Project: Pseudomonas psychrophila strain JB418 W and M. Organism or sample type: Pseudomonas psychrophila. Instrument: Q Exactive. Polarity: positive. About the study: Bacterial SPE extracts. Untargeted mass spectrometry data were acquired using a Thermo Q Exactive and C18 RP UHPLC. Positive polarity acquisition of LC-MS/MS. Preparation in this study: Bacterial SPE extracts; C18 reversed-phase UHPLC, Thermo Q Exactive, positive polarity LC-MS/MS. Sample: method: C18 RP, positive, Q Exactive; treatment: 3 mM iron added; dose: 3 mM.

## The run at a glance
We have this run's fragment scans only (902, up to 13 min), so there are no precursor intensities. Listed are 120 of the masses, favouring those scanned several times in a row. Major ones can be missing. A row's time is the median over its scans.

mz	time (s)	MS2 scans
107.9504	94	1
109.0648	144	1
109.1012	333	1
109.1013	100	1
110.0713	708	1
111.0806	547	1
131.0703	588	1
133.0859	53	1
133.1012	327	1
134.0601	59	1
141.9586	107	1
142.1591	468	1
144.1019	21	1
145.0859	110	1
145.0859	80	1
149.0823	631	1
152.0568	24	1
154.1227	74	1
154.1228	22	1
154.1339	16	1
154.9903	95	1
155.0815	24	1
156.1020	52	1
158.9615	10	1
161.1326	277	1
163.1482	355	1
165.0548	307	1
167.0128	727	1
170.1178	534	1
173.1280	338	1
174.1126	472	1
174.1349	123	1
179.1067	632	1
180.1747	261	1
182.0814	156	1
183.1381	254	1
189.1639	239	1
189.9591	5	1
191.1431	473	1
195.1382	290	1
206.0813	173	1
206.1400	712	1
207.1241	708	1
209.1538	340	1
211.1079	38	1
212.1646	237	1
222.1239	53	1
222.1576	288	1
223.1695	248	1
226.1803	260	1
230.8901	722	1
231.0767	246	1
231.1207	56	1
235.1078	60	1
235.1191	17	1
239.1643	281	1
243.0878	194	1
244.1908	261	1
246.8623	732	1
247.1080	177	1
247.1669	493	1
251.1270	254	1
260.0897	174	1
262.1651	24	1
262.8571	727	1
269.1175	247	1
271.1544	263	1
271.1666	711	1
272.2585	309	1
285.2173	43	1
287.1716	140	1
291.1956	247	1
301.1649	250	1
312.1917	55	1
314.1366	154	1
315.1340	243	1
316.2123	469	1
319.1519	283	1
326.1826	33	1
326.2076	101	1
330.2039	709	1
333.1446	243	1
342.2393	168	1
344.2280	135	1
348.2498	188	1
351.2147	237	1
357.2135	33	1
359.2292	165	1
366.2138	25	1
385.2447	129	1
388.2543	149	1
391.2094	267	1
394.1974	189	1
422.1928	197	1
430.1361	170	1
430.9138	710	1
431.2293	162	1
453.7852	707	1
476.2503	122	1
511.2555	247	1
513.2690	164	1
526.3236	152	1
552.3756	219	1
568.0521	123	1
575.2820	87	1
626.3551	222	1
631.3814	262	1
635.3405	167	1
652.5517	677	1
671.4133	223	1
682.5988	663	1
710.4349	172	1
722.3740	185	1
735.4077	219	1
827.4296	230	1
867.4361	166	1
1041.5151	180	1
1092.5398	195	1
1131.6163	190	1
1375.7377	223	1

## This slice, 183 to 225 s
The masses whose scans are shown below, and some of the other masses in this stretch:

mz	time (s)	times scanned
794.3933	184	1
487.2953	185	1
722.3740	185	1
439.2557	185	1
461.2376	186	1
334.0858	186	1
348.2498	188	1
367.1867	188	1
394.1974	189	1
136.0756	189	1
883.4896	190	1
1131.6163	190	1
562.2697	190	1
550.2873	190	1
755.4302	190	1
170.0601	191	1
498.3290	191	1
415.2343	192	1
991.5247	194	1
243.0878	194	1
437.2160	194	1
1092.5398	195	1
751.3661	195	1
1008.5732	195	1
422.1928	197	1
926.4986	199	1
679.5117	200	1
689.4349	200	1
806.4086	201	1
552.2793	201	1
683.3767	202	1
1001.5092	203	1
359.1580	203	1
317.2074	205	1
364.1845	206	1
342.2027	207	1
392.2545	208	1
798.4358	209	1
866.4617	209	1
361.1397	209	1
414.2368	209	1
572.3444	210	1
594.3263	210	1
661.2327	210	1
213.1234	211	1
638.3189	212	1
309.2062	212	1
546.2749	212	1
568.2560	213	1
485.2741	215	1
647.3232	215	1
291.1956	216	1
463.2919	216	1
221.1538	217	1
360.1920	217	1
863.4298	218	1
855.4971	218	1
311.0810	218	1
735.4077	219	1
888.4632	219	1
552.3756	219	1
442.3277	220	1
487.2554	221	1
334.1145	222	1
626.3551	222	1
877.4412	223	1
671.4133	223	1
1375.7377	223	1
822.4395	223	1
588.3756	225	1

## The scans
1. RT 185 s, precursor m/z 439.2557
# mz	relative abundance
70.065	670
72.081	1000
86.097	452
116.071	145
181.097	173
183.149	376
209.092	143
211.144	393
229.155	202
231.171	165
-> C21H35N4O6+; most likely C21H34N4O6 as [M+H]+. No structure assigned. This ion alone may not settle the call.
Fragment ions: 231.171 = C11H23N2O3+; 229.155 = C11H21N2O3+; 211.144 = C11H19N2O2+; 209.092 = C10H13N2O3+; 183.149 = C10H19N2O+; 181.097 = C9H13N2O2+; 116.071 = C5H10NO2+; 86.097 = C5H12N+; 72.081 = C4H10N+; 70.065 = C4H8N+

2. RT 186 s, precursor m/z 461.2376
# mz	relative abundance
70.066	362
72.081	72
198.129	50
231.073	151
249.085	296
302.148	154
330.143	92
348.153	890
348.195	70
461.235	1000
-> Appears at about the same time as scan 1, and together they fit one molecule, C21H34N4O6, as [M+H]+ there and [M+Na]+ here. So this ion is probably C21H34N4NaO6+.
Fragment ions: 461.235 = precursor; 348.153 = C15H23N3NaO5+; 330.143 = C15H21N3NaO4+; 302.148 = C14H21N3NaO3+; 249.085 = C10H14N2NaO4+; 72.081 = C4H10N+; 70.066 = C4H8N+
Candidates for C21H34N4O6 [M+Na]+, with the chance of each: 6% CCC(C)C(NC(=O)C(NC(=O)C1CCCN1C(=O)C1CCC(=O)N1)C(C)C)C(=O)O (in silico); 5% CC(C)CC(NC(=O)C(NC(=O)C1CCCN1C(=O)C1CCC(=O)N1)C(C)C)C(=O)O (in silico); 89% none of these

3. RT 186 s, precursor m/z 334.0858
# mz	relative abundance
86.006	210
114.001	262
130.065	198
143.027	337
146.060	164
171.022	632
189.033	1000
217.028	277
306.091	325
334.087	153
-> C15H16N3O4S+; most likely C15H15N3O4S as [M+H]+. No structure assigned.
Fragment ions: 334.087 = precursor; 306.091 = C14H16N3O3S+ (CO lost); 217.028 = C7H9N2O4S+; 146.060 = C9H8NO+; 143.027 = C5H7N2OS+; 130.065 = C9H8N+; 114.001 = C4H4NOS+; 86.006 = C3H4NS+
Candidates for C15H15N3O4S [M+H]+, with the chance of each: 15% O=C(O)CNC(=O)C1CSC(c2c[nH]c3ccccc23)C(=O)N1 (in silico); 3% O=CN1C(C(=O)NCC(=O)O)CSC1c1c[nH]c2ccccc12 (in silico); 82% none of these

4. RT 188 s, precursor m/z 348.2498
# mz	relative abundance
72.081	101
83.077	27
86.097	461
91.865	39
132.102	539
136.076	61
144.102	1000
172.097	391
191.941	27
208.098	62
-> Tentative composition C16H34N3O5+. This scan alone may not settle the call.
Fragment ions: 172.097 = C8H14NO3+; 144.102 = C7H14NO2+; 136.076 = C8H10NO+; 132.102 = C6H14NO2+; 86.097 = C5H12N+; 72.081 = C4H10N+

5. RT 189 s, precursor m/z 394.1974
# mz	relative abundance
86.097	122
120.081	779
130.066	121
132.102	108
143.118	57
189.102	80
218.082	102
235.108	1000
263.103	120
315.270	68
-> C19H28N3O6+; most likely C19H27N3O6 as [M+H]+. No structure assigned.
Fragment ions: 263.103 = C13H15N2O4+; 235.108 = C12H15N2O3+; 218.082 = C12H12NO3+; 189.102 = C11H13N2O+; 143.118 = C7H15N2O+; 132.102 = C6H14NO2+; 130.066 = C9H8N+; 120.081 = C8H10N+; 86.097 = C5H12N+

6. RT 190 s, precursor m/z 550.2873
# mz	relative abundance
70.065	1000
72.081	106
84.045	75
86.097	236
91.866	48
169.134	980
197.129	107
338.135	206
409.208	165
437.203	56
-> C26H40N5O8+; most likely C26H39N5O8 as [M+H]+. No structure assigned.
Fragment ions: 437.203 = C20H29N4O7+; 409.208 = C19H29N4O6+; 338.135 = C15H20N3O6+; 197.129 = C10H17N2O2+; 169.134 = C9H17N2O+; 86.097 = C5H12N+; 84.045 = C4H6NO+; 72.081 = C4H10N+; 70.065 = C4H8N+

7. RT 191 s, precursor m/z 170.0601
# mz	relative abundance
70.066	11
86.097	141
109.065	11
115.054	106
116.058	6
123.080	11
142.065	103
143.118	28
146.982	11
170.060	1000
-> The ion is C11H8NO+.
Fragment ions: 170.060 = precursor; 142.065 = C10H8N+ (CO lost); 115.054 = C9H7+ (C2HNO lost)

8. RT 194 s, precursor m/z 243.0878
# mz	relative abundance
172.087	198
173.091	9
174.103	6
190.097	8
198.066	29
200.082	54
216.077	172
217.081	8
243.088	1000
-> lumichrome, C12H10N4O2, [M+H]+, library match (level 2). SMILES Cc1cc2nc3[nH]c(=O)[nH]c(=O)c3nc2cc1C.
Fragment ions: 243.088 = precursor; 216.077 = C11H10N3O2+ (HCN lost); 200.082 = C11H10N3O+ (HNCO lost); 198.066 = C11H8N3O+ (CH3NO lost); 172.087 = C10H10N3+ (C2HNO2 lost)

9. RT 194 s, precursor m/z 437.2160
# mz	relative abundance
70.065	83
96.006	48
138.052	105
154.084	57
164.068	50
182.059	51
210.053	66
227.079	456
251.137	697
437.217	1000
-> [M+Na]+ of C22H30N4O4; a weak lead is CCC(C)C(NC(=O)C1CCCN1)C(=O)NC(Cc1c[nH]c2ccccc12)C(=O)O or something close to it. This ion alone may not settle the call.
Fragment ions: 437.217 = precursor; 251.137 = C11H20N2NaO3+; 227.079 = C11H12N2NaO2+; 210.053 = C11H9NNaO2+; 164.068 = C7H11NNaO2+; 154.084 = C6H13NNaO2+; 138.052 = C5H9NNaO2+; 96.006 = C2H3NNaO2+; 70.065 = C4H8N+

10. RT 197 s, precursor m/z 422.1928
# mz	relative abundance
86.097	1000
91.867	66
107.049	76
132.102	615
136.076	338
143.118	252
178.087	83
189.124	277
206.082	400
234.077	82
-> C20H28N3O7+; most likely C20H27N3O7 as [M+H]+. No structure assigned. Class: Polypeptides.
Fragment ions: 234.077 = C12H12NO4+; 206.082 = C11H12NO3+; 189.124 = C8H17N2O3+; 178.087 = C10H12NO2+; 143.118 = C7H15N2O+; 136.076 = C8H10NO+; 132.102 = C6H14NO2+; 107.049 = C7H7O+; 86.097 = C5H12N+

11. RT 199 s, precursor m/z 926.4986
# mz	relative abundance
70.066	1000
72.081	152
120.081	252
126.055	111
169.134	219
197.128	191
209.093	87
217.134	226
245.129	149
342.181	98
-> [M+H]+ of C45H67N9O12; a weak lead is CCC(C)C(NC(=O)C(Cc1ccccc1)NC(=O)C1CCCN1C(=O)C1CCCN1C(=O)C(N)C(C)C)C(=O)NC(CCC(N)=O)C(=O)N1CCCC1C(=O)NC(CCC(=O)O)C(=O)O or something close to it.
Fragment ions: 342.181 = C19H24N3O3+; 245.129 = C14H17N2O2+; 217.134 = C13H17N2O+; 209.093 = C10H13N2O3+; 197.128 = C10H17N2O2+; 169.134 = C9H17N2O+; 126.055 = C6H8NO2+; 120.081 = C8H10N+; 72.081 = C4H10N+; 70.066 = C4H8N+
Candidates for C45H67N9O12 [M+H]+, with the chance of each: 15% CCC(C)C(NC(=O)C(Cc1ccccc1)NC(=O)C1CCCN1C(=O)C1CCCN1C(=O)C(N)C(C)C)C(=O)NC(CCC(N)=O)C(=O)N1CCCC1C(=O)NC(CCC(=O)O)C(=O)O; 4% CC(C)CC(NC(=O)C(Cc1ccccc1)NC(=O)C1CCCN1C(=O)C1CCCN1C(=O)C(N)C(C)C)C(=O)NC(CCC(N)=O)C(=O)N1CCCC1C(=O)NC(CCC(=O)O)C(=O)O (in silico); 81% none of these

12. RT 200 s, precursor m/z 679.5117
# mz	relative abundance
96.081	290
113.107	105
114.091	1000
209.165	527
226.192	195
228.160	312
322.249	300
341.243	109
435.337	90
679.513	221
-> The ion is C36H67N6O6+.
Fragment ions: 679.513 = precursor; 322.249 = C18H32N3O2+; 228.160 = C12H22NO3+; 226.192 = C12H24N3O+; 209.165 = C12H21N2O+; 114.091 = C6H12NO+; 113.107 = C6H13N2+; 96.081 = C6H10N+

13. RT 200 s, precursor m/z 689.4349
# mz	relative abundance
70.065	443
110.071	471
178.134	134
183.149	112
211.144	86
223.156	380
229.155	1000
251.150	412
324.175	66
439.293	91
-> [M+H]+ of C34H56N8O7; a weak lead is CC(C)CC(NC(=O)C1CCCN1C(=O)C(CC(C)C)NC(=O)C1CCCN1C(=O)C(CC(C)C)NC(=O)C(N)Cc1cnc[nH]1)C(=O)O or something close to it.
Fragment ions: 324.175 = C24H22N+; 251.150 = C12H19N4O2+; 229.155 = C11H21N2O3+; 223.156 = C11H19N4O+; 211.144 = C11H19N2O2+; 183.149 = C10H19N2O+; 178.134 = C10H16N3+; 110.071 = C5H8N3+; 70.065 = C4H8N+
Candidates for C34H56N8O7 [M+H]+, with the chance of each: 31% CC(C)CC(NC(=O)C1CCCN1C(=O)C(CC(C)C)NC(=O)C1CCCN1C(=O)C(CC(C)C)NC(=O)C(N)Cc1cnc[nH]1)C(=O)O; 4% CC(C)CC(N)C(=O)NC(Cc1cnc[nH]1)C(=O)NC(CC(C)C)C(=O)N1CCCC1C(=O)NC(CC(C)C)C(=O)N1CCCC1C(=O)O; 65% none of these

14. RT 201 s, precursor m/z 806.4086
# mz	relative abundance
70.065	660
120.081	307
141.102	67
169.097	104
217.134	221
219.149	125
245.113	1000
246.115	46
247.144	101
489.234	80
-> [M+H]+ of C41H55N7O10; probably CC(NC(=O)C(NC(=O)C(N)Cc1ccccc1)C(C)C)C(=O)N1CCCC1C(=O)NC(Cc1ccccc1)C(=O)N1CCCC1C(=O)NC(CCC(=O)O)C(=O)O or a near isomer.
Fragment ions: 489.234 = C24H33N4O7+; 247.144 = C14H19N2O2+; 245.113 = C10H17N2O5+; 219.149 = C13H19N2O+; 217.134 = C13H17N2O+; 169.097 = C8H13N2O2+; 141.102 = C7H13N2O+; 120.081 = C8H10N+; 70.065 = C4H8N+

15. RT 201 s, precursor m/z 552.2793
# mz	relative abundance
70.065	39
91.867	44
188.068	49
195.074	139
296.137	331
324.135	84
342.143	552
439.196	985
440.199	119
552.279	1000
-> C27H39N5NaO6+; most likely C27H39N5O6 as [M+Na]+. No structure assigned.
Fragment ions: 552.279 = precursor; 439.196 = C21H28N4NaO5+; 342.143 = C16H21N3NaO4+; 324.135 = C18H18N3O3+; 296.137 = C15H19N3NaO2+; 195.074 = C7H12N2NaO3+; 188.068 = C9H11NNaO2+
Candidates for C27H39N5O6 [M+Na]+, with the chance of each: 48% CCC(C)C(NC(=O)C1CCCN1C(=O)C(Cc1ccccc1)NC(=O)C1CCCN1C(=O)CN)C(=O)O; 11% CC(C)CC(NC(=O)C1CCCN1C(=O)C(Cc1ccccc1)NC(=O)C1CCCN1C(=O)CN)C(=O)O; 41% none of these

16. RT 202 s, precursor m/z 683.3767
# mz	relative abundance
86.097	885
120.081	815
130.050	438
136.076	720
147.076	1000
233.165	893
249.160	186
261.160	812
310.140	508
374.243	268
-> C35H51N6O8+; most likely C35H50N6O8 as [M+H]+. No structure assigned.
Fragment ions: 374.243 = C21H32N3O3+; 310.140 = C14H20N3O5+; 261.160 = C15H21N2O2+; 249.160 = C14H21N2O2+; 233.165 = C14H21N2O+; 147.076 = C5H11N2O3+; 136.076 = C8H10NO+; 130.050 = C5H8NO3+; 120.081 = C8H10N+; 86.097 = C5H12N+

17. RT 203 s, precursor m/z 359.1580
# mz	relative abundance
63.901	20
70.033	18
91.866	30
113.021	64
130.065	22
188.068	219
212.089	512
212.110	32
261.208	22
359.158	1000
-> C17H24N2NaO5+; most likely C17H24N2O5 as [M+Na]+. No structure assigned. This ion alone may not settle the call.
Fragment ions: 359.158 = precursor; 212.089 = C8H15NNaO4+; 188.068 = C9H11NNaO2+; 130.065 = C9H8N+; 113.021 = C3H6NaO3+

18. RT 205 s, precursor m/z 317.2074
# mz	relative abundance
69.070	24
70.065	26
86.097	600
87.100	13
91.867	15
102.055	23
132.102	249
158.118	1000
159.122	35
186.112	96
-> C15H29N2O5+; most likely C15H28N2O5 as [M+H]+. No structure assigned.
Fragment ions: 186.112 = C9H16NO3+; 158.118 = C8H16NO2+; 132.102 = C6H14NO2+; 86.097 = C5H12N+

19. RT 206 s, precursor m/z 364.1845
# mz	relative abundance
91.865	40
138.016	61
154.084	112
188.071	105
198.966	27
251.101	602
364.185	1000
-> C16H27N3NaO5+; most likely C16H27N3O5 as [M+Na]+. No structure assigned.
Fragment ions: 364.185 = precursor; 251.101 = C10H16N2NaO4+; 188.071 = C11H10NO2+; 154.084 = C6H13NNaO2+; 138.016 = C4H5NNaO3+

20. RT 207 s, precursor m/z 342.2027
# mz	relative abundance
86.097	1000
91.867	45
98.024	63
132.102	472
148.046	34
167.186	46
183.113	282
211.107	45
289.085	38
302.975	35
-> Elutes with scan 19, and the two masses fit one molecule, C16H27N3O5, as [M+Na]+ there and [M+H]+ here. The ion is then C16H28N3O5+.
Fragment ions: 211.107 = C10H15N2O3+; 183.113 = C9H15N2O2+; 132.102 = C6H14NO2+; 98.024 = C4H4NO2+; 86.097 = C5H12N+
Candidates for C16H27N3O5 [M+H]+, with the chance of each: 9% CC(C)CC(NC(=O)C(NC(=O)C1CCC(=O)N1)C(C)C)C(=O)O (in silico); 4% CCC(C)C(NC(=O)C(NC(=O)C1CCC(=O)N1)C(C)C)C(=O)O (in silico); 87% none of these

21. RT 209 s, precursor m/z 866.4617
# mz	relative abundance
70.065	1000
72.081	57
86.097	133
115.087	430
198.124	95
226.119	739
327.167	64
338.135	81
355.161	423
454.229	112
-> The ion is C39H64N9O13+.
Fragment ions: 355.161 = C15H23N4O6+; 338.135 = C15H20N3O6+; 327.167 = C14H23N4O5+; 226.119 = C10H16N3O3+; 198.124 = C9H16N3O2+; 115.087 = C5H11N2O+; 86.097 = C5H12N+; 72.081 = C4H10N+; 70.065 = C4H8N+

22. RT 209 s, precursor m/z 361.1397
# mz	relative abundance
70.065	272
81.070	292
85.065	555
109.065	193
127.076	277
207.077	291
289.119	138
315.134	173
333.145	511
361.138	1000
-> The ion is C18H21N2O6+.
Fragment ions: 361.138 = precursor; 333.145 = C17H21N2O5+ (CO lost); 315.134 = C17H19N2O4+ (CH2O2 lost); 289.119 = C15H17N2O4+ (C3H4O2 lost); 207.077 = C10H11N2O3+; 127.076 = C7H11O2+; 109.065 = C7H9O+; 85.065 = C5H9O+; 81.070 = C6H9+; 70.065 = C4H8N+

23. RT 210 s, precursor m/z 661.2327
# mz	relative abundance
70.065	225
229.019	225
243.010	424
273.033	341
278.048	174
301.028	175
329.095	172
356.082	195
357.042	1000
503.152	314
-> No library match. Formula: undetermined. Fragments with one fitting formula: 70.065 C4H8N+.

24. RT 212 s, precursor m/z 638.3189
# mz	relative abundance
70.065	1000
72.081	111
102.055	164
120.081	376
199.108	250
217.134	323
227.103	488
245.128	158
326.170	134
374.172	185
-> C33H44N5O8+; most likely C33H43N5O8 as [M+H]+. No structure assigned.
Fragment ions: 374.172 = C19H24N3O5+; 326.170 = C15H24N3O5+; 245.128 = C14H17N2O2+; 227.103 = C10H15N2O4+; 217.134 = C13H17N2O+; 199.108 = C9H15N2O3+; 120.081 = C8H10N+; 102.055 = C4H8NO2+; 72.081 = C4H10N+; 70.065 = C4H8N+
Candidates for C33H43N5O8 [M+H]+, with the chance of each: 19% CC(C)C(NC(=O)C(CCC(=O)O)NC(=O)C1CCCN1C(=O)C(N)Cc1ccccc1)C(=O)NC(Cc1ccccc1)C(=O)O (in silico); 81% none of these

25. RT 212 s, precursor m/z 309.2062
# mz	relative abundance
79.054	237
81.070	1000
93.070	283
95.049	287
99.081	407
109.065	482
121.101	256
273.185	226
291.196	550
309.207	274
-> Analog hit: FA 18:3;O2 | [M+H-H2O]+ | delta +15.9949 | +O. That gives C18H29O4+. Likely change: an extra oxygen (hydroxylated or oxidized form). Treat the relationship as a lead only.
Fragment ions: 309.207 = precursor; 291.196 = C18H27O3+ (H2O lost); 121.101 = C9H13+; 109.065 = C7H9O+; 99.081 = C6H11O+; 95.049 = C6H7O+; 93.070 = C7H9+; 81.070 = C6H9+; 79.054 = C6H7+

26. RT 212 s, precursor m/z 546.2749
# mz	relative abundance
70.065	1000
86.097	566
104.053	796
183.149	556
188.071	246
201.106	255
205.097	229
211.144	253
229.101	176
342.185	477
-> C27H40N5O5S+; most likely C27H39N5O5S as [M+H]+. No structure assigned.
Fragment ions: 211.144 = C11H19N2O2+; 205.097 = C11H13N2O2+; 201.106 = C9H17N2OS+; 188.071 = C11H10NO2+; 183.149 = C10H19N2O+; 104.053 = C4H10NS+; 86.097 = C5H12N+; 70.065 = C4H8N+
Candidates for C27H39N5O5S [M+H]+, with the chance of each: 8% CSCCC(N)C(=O)N1CCCC1C(=O)NC(CC(C)C)C(=O)NC(Cc1c[nH]c2ccccc12)C(=O)O (in silico); 6% CCC(C)C(NC(=O)C1CCCN1C(=O)C(N)CCSC)C(=O)NC(Cc1c[nH]c2ccccc12)C(=O)O (in silico); 86% none of these

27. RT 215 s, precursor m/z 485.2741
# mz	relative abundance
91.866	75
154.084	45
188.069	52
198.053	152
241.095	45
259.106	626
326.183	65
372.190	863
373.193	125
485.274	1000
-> C24H38N4NaO5+; most likely C24H38N4O5 as [M+Na]+. No structure assigned.
Fragment ions: 485.274 = precursor; 372.190 = C18H27N3NaO4+; 326.183 = C17H25N3NaO2+; 259.106 = C12H16N2NaO3+; 241.095 = C12H14N2NaO2+; 198.053 = C10H9NNaO2+; 188.069 = C9H11NNaO2+; 154.084 = C6H13NNaO2+
Candidates for C24H38N4O5 [M+Na]+, with the chance of each: 6% CCC(C)C(NC(=O)C(Cc1ccccc1)NC(=O)C(C)N)C(=O)NC(CC(C)C)C(=O)O (in silico); 4% CCC(C)C(NC(=O)C(NC(=O)C(Cc1ccccc1)NC(=O)C(C)N)C(C)CC)C(=O)O (in silico); 90% none of these

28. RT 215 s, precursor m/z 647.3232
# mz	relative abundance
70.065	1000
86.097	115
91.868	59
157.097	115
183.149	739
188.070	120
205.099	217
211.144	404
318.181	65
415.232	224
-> C31H47N6O7S+; most likely C31H46N6O7S as [M+H]+. No structure assigned.
Fragment ions: 318.181 = C17H24N3O3+; 211.144 = C11H19N2O2+; 188.070 = C11H10NO2+; 183.149 = C10H19N2O+; 157.097 = C7H13N2O2+; 86.097 = C5H12N+; 70.065 = C4H8N+

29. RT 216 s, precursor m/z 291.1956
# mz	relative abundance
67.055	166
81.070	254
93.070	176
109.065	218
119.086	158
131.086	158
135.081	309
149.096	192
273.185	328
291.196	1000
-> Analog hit: FA 18:3;O2 | [M+H-H2O]+ | delta -2.0157 | -H2. That gives C18H27O3+. The formula is firmer than the structure.
Fragment ions: 291.196 = precursor; 273.185 = C18H25O2+ (H2O lost); 149.096 = C10H13O+; 135.081 = C9H11O+; 131.086 = C10H11+; 119.086 = C9H11+; 109.065 = C7H9O+; 93.070 = C7H9+; 81.070 = C6H9+; 67.055 = C5H7+

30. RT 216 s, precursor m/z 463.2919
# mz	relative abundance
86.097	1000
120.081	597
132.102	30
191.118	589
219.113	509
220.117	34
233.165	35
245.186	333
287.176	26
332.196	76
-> Elutes with scan 27, and the two masses fit one molecule, C24H38N4O5, as [M+Na]+ there and [M+H]+ here. That would make the ion C24H39N4O5+.
Fragment ions: 332.196 = C18H26N3O3+; 245.186 = C12H25N2O3+; 219.113 = C12H15N2O2+; 191.118 = C11H15N2O+; 120.081 = C8H10N+; 86.097 = C5H12N+
Candidates for C24H38N4O5 [M+H]+, with the chance of each: 14% CC(C)CC(NC(=O)C(CC(C)C)NC(=O)C(Cc1ccccc1)NC(=O)C(C)N)C(=O)O (in silico); 4% CCC(C)C(NC(=O)C(CC(C)C)NC(=O)C(Cc1ccccc1)NC(=O)C(C)N)C(=O)O (in silico); 82% none of these

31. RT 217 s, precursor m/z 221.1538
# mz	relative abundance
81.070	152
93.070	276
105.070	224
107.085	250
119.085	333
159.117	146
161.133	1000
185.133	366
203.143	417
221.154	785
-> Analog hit: Walleminone | C=C1CC(O)C(O)C(C)C(=O)CC2C1CC2(C)C | [M+H-H2O]+ | delta -14.0157 | -CH2. Ion formula C14H21O2+. The formula is firmer than the structure.
Fragment ions: 221.154 = precursor; 203.143 = C14H19O+ (H2O lost); 185.133 = C14H17+ (2 H2O lost); 161.133 = C12H17+ (C2H4O2 lost); 159.117 = C12H15+ (C2H6O2 lost); 119.085 = C9H11+; 107.085 = C8H11+; 105.070 = C8H9+; 93.070 = C7H9+; 81.070 = C6H9+

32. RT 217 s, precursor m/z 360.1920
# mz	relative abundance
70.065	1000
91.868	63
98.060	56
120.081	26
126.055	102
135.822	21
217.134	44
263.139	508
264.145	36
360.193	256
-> [M+H]+ of C19H25N3O4; a weak lead is Pro-Pro-Phe, O=C(O)C(Cc1ccccc1)NC(=O)C1CCCN1C(=O)C1CCCN1 or something close to it.
Fragment ions: 360.193 = precursor; 263.139 = C14H19N2O3+ (C5H7NO lost); 217.134 = C13H17N2O+; 126.055 = C6H8NO2+; 98.060 = C5H8NO+; 70.065 = C4H8N+
Candidates for C19H25N3O4 [M+H]+, with the chance of each: 42% Pro-Pro-Phe, O=C(O)C(Cc1ccccc1)NC(=O)C1CCCN1C(=O)C1CCCN1; 58% none of these

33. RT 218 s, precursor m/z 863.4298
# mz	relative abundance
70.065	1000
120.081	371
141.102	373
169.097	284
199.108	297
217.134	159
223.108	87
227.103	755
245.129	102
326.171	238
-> C43H59N8O11+; most likely C43H58N8O11 as [M+H]+. No structure assigned.
Fragment ions: 326.171 = C15H24N3O5+; 245.129 = C14H17N2O2+; 227.103 = C10H15N2O4+; 223.108 = C11H15N2O3+; 217.134 = C13H17N2O+; 199.108 = C9H15N2O3+; 169.097 = C8H13N2O2+; 141.102 = C7H13N2O+; 120.081 = C8H10N+; 70.065 = C4H8N+

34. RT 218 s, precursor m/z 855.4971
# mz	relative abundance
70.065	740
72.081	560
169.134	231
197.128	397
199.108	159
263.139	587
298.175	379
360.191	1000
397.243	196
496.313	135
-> C43H67N8O10+; most likely C43H66N8O10 as [M+H]+. No structure assigned. Class: Polypeptides.
Fragment ions: 496.313 = C24H42N5O6+; 397.243 = C18H37O9+; 360.191 = C19H26N3O4+; 298.175 = C12H22N6O3+•; 263.139 = C14H19N2O3+; 199.108 = C9H15N2O3+; 197.128 = C10H17N2O2+; 169.134 = C9H17N2O+; 72.081 = C4H10N+; 70.065 = C4H8N+
Candidates for C43H66N8O10 [M+H]+, with the chance of each: 51% CC(C)C(NC(=O)C(NC(=O)C1CCCN1C(=O)C(N)C(C)O)C(C)C)C(=O)NC(C(=O)N1CCCC1C(=O)N1CCCC1C(=O)NC(Cc1ccccc1)C(=O)O)C(C)C; 49% none of these

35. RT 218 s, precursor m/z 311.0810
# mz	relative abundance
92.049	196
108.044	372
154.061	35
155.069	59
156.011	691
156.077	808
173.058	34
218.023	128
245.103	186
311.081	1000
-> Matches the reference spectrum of Sulfadimethoxine. Formula C12H14N4O4S, ion [M+H]+, structure COc1cc(NS(=O)(=O)c2ccc(N)cc2)nc(OC)n1. The spectrum does not separate it from Sulfadoxine (COc1ncnc(NS(=O)(=O)c2ccc(N)cc2)c1OC).
Fragment ions: 311.081 = precursor; 245.103 = C12H13N4O2+ (H2O2S lost); 218.023 = C6H8N3O4S+ (C6H7N lost); 156.077 = C6H10N3O2+; 156.011 = C6H6NO2S+; 154.061 = C6H8N3O2+; 108.044 = C6H6NO+; 92.049 = C6H6N+

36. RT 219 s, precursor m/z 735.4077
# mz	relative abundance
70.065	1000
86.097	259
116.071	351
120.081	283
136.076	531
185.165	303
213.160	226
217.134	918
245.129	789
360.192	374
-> C39H55N6O8+; most likely C39H54N6O8 as [M+H]+. No structure assigned.
Fragment ions: 360.192 = C19H26N3O4+; 245.129 = C14H17N2O2+; 217.134 = C13H17N2O+; 213.160 = C11H21N2O2+; 185.165 = C10H21N2O+; 136.076 = C8H10NO+; 120.081 = C8H10N+; 116.071 = C5H10NO2+; 86.097 = C5H12N+; 70.065 = C4H8N+
Candidates for C39H54N6O8 [M+H]+, with the chance of each: 51% CC(C)CC(N)C(=O)NC(C(=O)NC(Cc1ccc(O)cc1)C(=O)N1CCCC1C(=O)NC(Cc1ccccc1)C(=O)N1CCCC1C(=O)O)C(C)C; 49% none of these

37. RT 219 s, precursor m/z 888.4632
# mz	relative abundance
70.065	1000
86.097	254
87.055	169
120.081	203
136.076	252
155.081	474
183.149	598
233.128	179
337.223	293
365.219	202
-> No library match. Formula: undetermined. Fragments with one fitting formula: 155.081 C7H11N2O2+, 136.076 C8H10NO+, 120.081 C8H10N+, 87.055 C3H7N2O+, 86.097 C5H12N+, 70.065 C4H8N+.

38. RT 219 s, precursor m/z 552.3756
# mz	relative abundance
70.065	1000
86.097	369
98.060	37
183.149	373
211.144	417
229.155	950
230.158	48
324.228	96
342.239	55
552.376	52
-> C28H50N5O6+; most likely C28H49N5O6 as [M+H]+. No structure assigned.
Fragment ions: 552.376 = precursor; 342.239 = C17H32N3O4+; 324.228 = C17H30N3O3+; 229.155 = C11H21N2O3+; 211.144 = C11H19N2O2+; 183.149 = C10H19N2O+; 86.097 = C5H12N+; 70.065 = C4H8N+
Candidates for C28H49N5O6 [M+H]+, with the chance of each: 22% CC(C)CC(N)C(=O)N1CCCC1C(=O)NC(CC(C)C)C(=O)N1CCCC1C(=O)NC(CC(C)C)C(=O)O; 14% CCC(C)C(N)C(=O)N1CCCC1C(=O)NC(C(=O)N1CCCC1C(=O)NC(C(=O)O)C(C)CC)C(C)CC (in silico); 64% none of these

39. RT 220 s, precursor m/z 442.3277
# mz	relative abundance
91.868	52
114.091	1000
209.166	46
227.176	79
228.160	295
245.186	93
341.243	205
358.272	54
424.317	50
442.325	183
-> C23H44N3O5+; most likely C23H43N3O5 as [M+H]+. No structure assigned.
Fragment ions: 442.325 = precursor; 424.317 = C23H42N3O4+ (H2O lost); 341.243 = C18H33N2O4+; 245.186 = C12H25N2O3+; 228.160 = C12H22NO3+; 227.176 = C12H23N2O2+; 209.166 = C12H21N2O+; 114.091 = C6H12NO+

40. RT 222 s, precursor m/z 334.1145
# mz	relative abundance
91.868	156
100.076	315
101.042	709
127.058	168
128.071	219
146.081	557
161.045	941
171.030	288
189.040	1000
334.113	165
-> Tentative composition C14H24NO4S2+.
Fragment ions: 334.113 = precursor; 189.040 = C8H13OS2+; 171.030 = C8H11S2+; 161.045 = C7H13S2+; 146.081 = C6H12NO3+; 128.071 = C6H10NO2+; 127.058 = C7H11S+; 101.042 = C5H9S+; 100.076 = C5H10NO+

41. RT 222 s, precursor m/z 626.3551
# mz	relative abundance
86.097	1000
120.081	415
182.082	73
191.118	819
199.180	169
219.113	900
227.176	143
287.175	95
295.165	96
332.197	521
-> C33H48N5O7+; most likely C33H47N5O7 as [M+H]+. No structure assigned.
Fragment ions: 332.197 = C18H26N3O3+; 295.165 = C15H23N2O4+; 287.175 = C17H23N2O2+; 227.176 = C12H23N2O2+; 219.113 = C12H15N2O2+; 199.180 = C11H23N2O+; 191.118 = C11H15N2O+; 182.082 = C9H12NO3+; 120.081 = C8H10N+; 86.097 = C5H12N+
Candidates for C33H47N5O7 [M+H]+, with the chance of each: 10% CC(C)CC(NC(=O)C(CC(C)C)NC(=O)C(Cc1ccccc1)NC(=O)C(C)N)C(=O)NC(Cc1ccc(O)cc1)C(=O)O (in silico); 90% none of these

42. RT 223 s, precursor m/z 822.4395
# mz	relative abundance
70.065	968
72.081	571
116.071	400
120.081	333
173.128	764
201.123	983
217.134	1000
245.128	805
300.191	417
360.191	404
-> The ion is C42H60N7O10+.
Fragment ions: 360.191 = C19H26N3O4+; 300.191 = C14H26N3O4+; 245.128 = C14H17N2O2+; 217.134 = C13H17N2O+; 201.123 = C9H17N2O3+; 173.128 = C8H17N2O2+; 120.081 = C8H10N+; 116.071 = C5H10NO2+; 72.081 = C4H10N+; 70.065 = C4H8N+

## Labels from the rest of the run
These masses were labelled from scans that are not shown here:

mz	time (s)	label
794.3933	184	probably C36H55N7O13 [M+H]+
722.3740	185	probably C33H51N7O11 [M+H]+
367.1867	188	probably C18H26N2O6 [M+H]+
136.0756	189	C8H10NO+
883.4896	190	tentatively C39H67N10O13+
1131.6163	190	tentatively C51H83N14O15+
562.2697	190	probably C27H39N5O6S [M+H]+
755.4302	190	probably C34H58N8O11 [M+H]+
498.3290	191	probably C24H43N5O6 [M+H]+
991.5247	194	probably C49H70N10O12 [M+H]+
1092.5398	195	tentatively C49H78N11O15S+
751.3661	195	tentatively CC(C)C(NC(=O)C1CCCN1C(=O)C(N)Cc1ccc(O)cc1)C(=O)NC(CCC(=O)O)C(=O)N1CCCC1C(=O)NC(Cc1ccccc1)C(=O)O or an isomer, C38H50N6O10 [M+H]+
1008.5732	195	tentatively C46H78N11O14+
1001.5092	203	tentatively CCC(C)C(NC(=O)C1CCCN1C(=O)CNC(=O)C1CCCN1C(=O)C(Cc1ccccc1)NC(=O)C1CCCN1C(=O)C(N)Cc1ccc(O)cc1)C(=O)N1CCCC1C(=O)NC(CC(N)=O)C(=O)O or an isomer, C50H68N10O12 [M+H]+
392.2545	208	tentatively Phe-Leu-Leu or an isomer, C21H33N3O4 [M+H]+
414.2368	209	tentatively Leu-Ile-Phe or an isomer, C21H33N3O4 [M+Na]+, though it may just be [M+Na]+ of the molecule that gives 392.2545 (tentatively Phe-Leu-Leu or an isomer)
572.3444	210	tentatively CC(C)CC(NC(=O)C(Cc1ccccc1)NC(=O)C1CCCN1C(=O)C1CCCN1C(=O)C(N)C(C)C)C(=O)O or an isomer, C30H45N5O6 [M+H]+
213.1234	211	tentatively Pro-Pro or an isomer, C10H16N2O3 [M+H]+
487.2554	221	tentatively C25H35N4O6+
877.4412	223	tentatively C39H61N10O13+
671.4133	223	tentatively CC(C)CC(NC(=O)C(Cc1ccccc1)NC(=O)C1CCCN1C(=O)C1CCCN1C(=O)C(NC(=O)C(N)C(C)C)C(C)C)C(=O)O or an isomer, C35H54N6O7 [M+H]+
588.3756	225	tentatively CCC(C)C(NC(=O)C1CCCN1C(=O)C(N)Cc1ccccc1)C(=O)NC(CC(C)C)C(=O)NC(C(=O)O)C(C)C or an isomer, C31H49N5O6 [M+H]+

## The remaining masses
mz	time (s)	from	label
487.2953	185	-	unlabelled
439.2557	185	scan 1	probably C21H34N4O6 [M+H]+
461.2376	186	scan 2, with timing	probably [M+Na]+ of the molecule that gives 439.2557 (C21H34N4O6)
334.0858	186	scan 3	probably C15H15N3O4S [M+H]+
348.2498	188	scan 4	tentatively C16H34N3O5+
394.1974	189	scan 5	probably C19H27N3O6 [M+H]+
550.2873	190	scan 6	probably C26H39N5O8 [M+H]+
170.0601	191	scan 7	C11H8NO+
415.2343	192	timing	probably [M+H]+ of the molecule that gives 437.2160 (C22H30N4O4)
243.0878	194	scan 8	putatively lumichrome, C12H10N4O2 [M+H]+
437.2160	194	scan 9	tentatively CCC(C)C(NC(=O)C1CCCN1)C(=O)NC(Cc1c[nH]c2ccccc12)C(=O)O or an isomer, C22H30N4O4 [M+Na]+
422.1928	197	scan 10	probably C20H27N3O7 [M+H]+
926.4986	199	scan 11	tentatively CCC(C)C(NC(=O)C(Cc1ccccc1)NC(=O)C1CCCN1C(=O)C1CCCN1C(=O)C(N)C(C)C)C(=O)NC(CCC(N)=O)C(=O)N1CCCC1C(=O)NC(CCC(=O)O)C(=O)O or an isomer, C45H67N9O12 [M+H]+
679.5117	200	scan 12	C36H67N6O6+
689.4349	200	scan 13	tentatively CC(C)CC(NC(=O)C1CCCN1C(=O)C(CC(C)C)NC(=O)C1CCCN1C(=O)C(CC(C)C)NC(=O)C(N)Cc1cnc[nH]1)C(=O)O or an isomer, C34H56N8O7 [M+H]+
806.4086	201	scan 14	likely CC(NC(=O)C(NC(=O)C(N)Cc1ccccc1)C(C)C)C(=O)N1CCCC1C(=O)NC(Cc1ccccc1)C(=O)N1CCCC1C(=O)NC(CCC(=O)O)C(=O)O or an isomer, C41H55N7O10 [M+H]+
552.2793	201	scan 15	probably C27H39N5O6 [M+Na]+
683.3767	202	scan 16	probably C35H50N6O8 [M+H]+
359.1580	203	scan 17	probably C17H24N2O5 [M+Na]+
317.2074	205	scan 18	probably C15H28N2O5 [M+H]+
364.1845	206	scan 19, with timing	probably [M+Na]+ of the molecule that gives 342.2027 (C16H27N3O5)
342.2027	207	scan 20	probably C16H27N3O5 [M+H]+
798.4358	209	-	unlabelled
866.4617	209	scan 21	C39H64N9O13+
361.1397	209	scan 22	C18H21N2O6+
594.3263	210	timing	probably [M+Na]+ of the molecule that gives 572.3444 (C30H45N5O6)
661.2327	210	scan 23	unlabelled
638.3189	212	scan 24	probably C33H43N5O8 [M+H]+
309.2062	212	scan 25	C18H29O4+
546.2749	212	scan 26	probably C27H39N5O5S [M+H]+
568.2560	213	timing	probably [M+Na]+ of the molecule that gives 546.2749 (C27H39N5O5S)
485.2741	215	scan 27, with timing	probably [M+Na]+ of the molecule that gives 463.2919 (C24H38N4O5)
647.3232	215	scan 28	probably C31H46N6O7S [M+H]+
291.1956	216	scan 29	C18H27O3+
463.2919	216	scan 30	probably C24H38N4O5 [M+H]+
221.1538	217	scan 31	C14H21O2+
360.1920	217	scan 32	tentatively Pro-Pro-Phe or an isomer, C19H25N3O4 [M+H]+
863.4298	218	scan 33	probably C43H58N8O11 [M+H]+
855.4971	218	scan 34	probably C43H66N8O10 [M+H]+
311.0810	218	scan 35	putatively Sulfadimethoxine or an isomer, C12H14N4O4S [M+H]+, often an added standard
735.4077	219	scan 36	probably C39H54N6O8 [M+H]+
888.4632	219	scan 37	unlabelled
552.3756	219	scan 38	probably C28H49N5O6 [M+H]+
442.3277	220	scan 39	probably C23H43N3O5 [M+H]+
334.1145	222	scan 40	tentatively C14H24NO4S2+
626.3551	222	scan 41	probably C33H47N5O7 [M+H]+
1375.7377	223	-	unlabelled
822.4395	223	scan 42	C42H60N7O10+

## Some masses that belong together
- At 185 s, 2 masses probably come from one molecule, C21H34N4O6: 439.2557 [M+H]+ and 461.2376 [M+Na]+.
- At 194 s, 2 masses probably come from one molecule, tentatively CCC(C)C(NC(=O)C1CCCN1)C(=O)NC(Cc1c[nH]c2ccccc12)C(=O)O or an isomer (C22H30N4O4): 437.2160 [M+Na]+ and 415.2343 [M+H]+.
- At 207 s, 2 masses probably come from one molecule, C16H27N3O5: 342.2027 [M+H]+ and 364.1845 [M+Na]+.
- At 210 s, 2 masses probably come from one molecule, tentatively CC(C)CC(NC(=O)C(Cc1ccccc1)NC(=O)C1CCCN1C(=O)C1CCCN1C(=O)C(N)C(C)C)C(=O)O or an isomer (C30H45N5O6): 572.3444 [M+H]+ and 594.3263 [M+Na]+.
- At 212 s, 2 masses probably come from one molecule, C27H39N5O5S: 546.2749 [M+H]+ and 568.2560 [M+Na]+.
- At 216 s, 2 masses probably come from one molecule, C24H38N4O5: 463.2919 [M+H]+ and 485.2741 [M+Na]+.